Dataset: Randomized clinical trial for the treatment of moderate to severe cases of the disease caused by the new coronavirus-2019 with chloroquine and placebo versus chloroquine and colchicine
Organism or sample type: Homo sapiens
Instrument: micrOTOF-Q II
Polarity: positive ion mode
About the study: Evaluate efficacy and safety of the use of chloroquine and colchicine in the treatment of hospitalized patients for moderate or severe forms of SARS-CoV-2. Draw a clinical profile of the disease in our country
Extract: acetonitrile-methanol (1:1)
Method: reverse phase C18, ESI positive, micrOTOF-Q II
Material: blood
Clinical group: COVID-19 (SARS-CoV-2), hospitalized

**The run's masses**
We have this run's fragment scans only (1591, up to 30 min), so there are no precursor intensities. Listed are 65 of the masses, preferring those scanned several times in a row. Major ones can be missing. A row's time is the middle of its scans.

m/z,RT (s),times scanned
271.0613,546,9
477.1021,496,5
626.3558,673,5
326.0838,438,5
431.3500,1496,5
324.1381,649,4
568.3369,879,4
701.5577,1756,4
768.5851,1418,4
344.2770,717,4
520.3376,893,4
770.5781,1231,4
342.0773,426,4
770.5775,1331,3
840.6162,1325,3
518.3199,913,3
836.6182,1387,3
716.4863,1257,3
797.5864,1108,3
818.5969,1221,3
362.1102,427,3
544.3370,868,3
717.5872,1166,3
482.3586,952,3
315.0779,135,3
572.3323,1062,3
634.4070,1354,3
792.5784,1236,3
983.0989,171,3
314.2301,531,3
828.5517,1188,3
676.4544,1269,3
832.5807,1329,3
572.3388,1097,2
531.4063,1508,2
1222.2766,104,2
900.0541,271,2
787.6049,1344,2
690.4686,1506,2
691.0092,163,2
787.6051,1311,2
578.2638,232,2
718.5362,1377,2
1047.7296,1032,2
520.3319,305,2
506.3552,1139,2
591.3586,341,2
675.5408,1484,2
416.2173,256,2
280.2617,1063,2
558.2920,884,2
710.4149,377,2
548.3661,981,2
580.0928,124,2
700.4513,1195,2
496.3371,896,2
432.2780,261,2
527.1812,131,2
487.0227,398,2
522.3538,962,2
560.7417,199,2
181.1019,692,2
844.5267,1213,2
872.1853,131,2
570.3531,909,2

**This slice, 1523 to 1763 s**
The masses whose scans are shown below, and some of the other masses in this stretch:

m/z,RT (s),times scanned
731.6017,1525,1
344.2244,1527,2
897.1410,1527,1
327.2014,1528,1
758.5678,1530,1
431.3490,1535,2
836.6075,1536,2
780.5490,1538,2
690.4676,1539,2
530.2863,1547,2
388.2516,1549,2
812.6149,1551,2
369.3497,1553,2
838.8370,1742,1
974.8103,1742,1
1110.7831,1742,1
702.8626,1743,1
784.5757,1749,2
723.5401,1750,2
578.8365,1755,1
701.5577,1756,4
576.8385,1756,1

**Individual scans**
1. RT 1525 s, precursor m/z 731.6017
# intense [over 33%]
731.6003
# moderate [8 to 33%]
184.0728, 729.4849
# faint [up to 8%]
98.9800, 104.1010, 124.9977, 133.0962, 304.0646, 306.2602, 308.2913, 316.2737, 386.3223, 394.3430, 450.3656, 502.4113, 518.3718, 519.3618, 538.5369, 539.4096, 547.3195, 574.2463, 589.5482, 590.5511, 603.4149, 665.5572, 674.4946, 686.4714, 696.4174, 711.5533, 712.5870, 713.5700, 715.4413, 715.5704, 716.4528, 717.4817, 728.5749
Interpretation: Level 3: SM 36:1;O2 | C41H83N2O6P | [M+H]+.
Peaks:
731.6003: C41H84N2O6P+ precursor
715.5704: C40H80N2O6P+ loss of CH4
590.5511: C38H72NO3+
538.5369: C38H68N+
308.2913: C20H38NO+
184.0728: C5H15NO4P+
133.0962: C5H13N2O2+

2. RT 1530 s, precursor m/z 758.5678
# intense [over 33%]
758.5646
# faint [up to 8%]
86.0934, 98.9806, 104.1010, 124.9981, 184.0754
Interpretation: Likely the lipid PC 34:2 (C42H80NO8P, [M+H]+). Estimated probability 0.83.
Peaks:
758.5646: C42H81NO8P+ precursor
184.0754: C12H10NO+
124.9981: C2H6O4P+

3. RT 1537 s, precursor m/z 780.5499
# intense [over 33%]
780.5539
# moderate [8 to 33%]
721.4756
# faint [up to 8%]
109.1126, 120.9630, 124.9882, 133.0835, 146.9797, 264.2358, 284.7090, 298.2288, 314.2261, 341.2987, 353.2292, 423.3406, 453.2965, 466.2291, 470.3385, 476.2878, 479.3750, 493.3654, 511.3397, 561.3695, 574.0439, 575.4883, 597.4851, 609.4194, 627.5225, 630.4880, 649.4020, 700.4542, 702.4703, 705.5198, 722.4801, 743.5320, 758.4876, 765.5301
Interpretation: Likely the lipid PC O-34:3;O (C42H80NO8P, [M+Na]+). Estimated probability 0.74.
Peaks:
780.5539: C42H80NNaO8P+ precursor
721.4756: C39H71NaO8P+ loss of C3H9N
511.3397: C25H52O8P+
493.3654: C26H54O6P+
479.3750: C29H51O5+
476.2878: C25H44NNaO4P+
466.2291: C22H38NNaO6P+
453.2965: C22H46O7P+

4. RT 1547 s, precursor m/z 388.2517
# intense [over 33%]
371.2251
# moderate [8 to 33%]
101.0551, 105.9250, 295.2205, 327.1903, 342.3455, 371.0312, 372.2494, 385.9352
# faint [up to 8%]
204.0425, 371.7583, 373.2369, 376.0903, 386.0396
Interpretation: Losses from the precursor: NH3 to 371.2251. Formula: undetermined. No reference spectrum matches.

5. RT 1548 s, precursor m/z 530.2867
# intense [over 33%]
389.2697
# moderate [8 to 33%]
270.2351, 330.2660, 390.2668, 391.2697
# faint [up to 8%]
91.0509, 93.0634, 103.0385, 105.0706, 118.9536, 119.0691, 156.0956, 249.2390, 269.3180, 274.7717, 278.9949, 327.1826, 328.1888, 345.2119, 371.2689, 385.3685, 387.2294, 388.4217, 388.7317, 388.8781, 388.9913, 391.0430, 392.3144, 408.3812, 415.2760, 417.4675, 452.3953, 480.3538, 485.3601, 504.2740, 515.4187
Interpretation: Tentative composition C26H45NO8P+. Estimated probability 0.54.
Peaks:
389.2697: C24H37O4+
328.1888: C13H31NO6P+
105.0706: C8H9+
103.0385: C4H7O3+

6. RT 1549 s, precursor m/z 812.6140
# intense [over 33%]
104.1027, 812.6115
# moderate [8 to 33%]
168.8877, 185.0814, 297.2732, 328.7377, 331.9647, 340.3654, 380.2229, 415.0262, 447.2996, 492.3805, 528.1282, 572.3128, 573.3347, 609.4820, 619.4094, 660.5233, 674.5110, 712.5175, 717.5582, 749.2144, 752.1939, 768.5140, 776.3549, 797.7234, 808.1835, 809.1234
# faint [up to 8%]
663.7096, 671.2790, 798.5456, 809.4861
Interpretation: Tentative composition C46H87NO8P+.

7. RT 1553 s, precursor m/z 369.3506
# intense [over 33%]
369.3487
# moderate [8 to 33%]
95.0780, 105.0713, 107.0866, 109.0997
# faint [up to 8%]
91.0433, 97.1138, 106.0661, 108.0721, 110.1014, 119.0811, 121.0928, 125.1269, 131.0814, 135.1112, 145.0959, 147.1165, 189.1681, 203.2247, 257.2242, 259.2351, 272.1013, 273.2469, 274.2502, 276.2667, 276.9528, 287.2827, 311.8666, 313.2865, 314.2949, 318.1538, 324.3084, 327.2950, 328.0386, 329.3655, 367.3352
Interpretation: Losses from the precursor: C4H8 to 313.2865. By mass alone: 147.1165 C11H15+, 135.1112 C5H15N2O2+, 107.0866 C8H11+. Formula: undetermined. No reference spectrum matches.

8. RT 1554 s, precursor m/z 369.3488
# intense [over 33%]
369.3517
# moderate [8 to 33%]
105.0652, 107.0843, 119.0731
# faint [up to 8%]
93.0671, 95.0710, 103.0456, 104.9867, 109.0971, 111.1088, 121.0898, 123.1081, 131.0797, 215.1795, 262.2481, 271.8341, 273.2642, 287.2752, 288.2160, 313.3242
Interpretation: By mass alone: 131.0797 C5H11N2O2+. Ranked ion formulas (unconfirmed): C22H45N2O2+, score 0.12. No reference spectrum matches.

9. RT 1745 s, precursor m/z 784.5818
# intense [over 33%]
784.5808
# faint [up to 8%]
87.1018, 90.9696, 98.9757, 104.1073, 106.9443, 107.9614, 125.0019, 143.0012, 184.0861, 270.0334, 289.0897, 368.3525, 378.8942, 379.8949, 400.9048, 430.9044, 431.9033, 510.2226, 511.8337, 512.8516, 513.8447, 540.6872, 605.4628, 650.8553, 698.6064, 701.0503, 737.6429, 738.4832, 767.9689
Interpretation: Tentatively the lipid PC 36:3 (C44H82NO8P, [M+H]+).

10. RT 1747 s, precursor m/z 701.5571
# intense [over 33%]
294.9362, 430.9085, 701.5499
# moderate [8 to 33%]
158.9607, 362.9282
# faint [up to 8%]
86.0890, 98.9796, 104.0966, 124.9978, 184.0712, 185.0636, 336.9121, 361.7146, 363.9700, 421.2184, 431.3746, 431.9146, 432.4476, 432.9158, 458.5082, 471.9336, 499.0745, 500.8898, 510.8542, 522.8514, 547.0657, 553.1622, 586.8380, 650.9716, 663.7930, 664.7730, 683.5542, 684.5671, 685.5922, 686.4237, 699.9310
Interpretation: Tentative composition C39H78N2O6P+. Much of the strong signal is not assigned to this ion.

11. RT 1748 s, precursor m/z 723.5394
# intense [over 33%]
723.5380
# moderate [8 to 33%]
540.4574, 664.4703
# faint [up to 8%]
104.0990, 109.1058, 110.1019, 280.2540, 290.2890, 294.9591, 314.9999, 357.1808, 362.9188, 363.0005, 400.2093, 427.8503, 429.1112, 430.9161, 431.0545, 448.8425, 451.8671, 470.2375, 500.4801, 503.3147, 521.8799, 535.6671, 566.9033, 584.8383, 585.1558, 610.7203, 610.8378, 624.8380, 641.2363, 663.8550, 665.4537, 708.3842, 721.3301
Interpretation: Tentatively the lipid SM 34:2;O2 (C39H77N2O6P, [M+Na]+). Estimated probability 0.57.
Peaks:
723.5380: C39H77N2NaO6P+ precursor
665.4537: C35H67N2NaO6P+ loss of C4H10
664.4703: C36H68NNaO6P+ loss of C3H9N

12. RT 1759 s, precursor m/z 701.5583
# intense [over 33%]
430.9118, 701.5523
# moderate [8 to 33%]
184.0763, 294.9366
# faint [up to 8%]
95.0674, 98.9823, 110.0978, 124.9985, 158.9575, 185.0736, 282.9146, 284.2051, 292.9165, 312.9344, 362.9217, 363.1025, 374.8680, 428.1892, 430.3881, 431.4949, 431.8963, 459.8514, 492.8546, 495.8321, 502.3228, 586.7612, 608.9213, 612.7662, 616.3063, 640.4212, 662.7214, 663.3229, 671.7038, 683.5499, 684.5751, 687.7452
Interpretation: Tentative composition C39H78N2O6P+.

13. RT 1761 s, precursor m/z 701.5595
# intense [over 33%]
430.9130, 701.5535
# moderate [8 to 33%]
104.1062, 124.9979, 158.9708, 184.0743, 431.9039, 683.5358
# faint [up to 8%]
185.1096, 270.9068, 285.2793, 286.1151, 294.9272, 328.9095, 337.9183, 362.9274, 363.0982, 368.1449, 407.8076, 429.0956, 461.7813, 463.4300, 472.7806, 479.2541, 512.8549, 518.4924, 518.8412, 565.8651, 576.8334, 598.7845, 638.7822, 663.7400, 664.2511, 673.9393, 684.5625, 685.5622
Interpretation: Tentative composition C39H78N2O6P+.

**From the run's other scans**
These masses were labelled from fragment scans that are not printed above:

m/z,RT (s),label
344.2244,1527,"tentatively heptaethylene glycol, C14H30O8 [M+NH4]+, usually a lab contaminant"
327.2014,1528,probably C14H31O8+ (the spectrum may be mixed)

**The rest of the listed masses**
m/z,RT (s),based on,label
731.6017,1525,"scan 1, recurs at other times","SM 36:1;O2, C41H83N2O6P [M+H]+ (perhaps background, or a peak's tail)"
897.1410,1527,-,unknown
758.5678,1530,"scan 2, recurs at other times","likely PC 34:2, C42H80NO8P [M+H]+ (perhaps background, or a peak's tail)"
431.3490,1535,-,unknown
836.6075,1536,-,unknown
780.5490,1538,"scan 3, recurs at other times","likely PC O-34:3;O, C42H80NO8P [M+Na]+ (perhaps background, or a peak's tail)"
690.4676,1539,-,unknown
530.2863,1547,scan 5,tentatively C26H45NO8P+
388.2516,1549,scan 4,unknown
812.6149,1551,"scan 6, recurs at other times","tentatively C46H87NO8P+ (perhaps background, or a peak's tail)"
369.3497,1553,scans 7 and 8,unknown
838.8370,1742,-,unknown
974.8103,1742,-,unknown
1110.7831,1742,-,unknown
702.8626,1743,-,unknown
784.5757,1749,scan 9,"tentatively PC 36:3, C44H82NO8P [M+H]+"
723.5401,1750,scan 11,"tentatively SM 34:2;O2, C39H77N2O6P [M+Na]+"
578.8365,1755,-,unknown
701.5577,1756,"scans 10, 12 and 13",tentatively C39H78N2O6P+ (the spectrum may be mixed)
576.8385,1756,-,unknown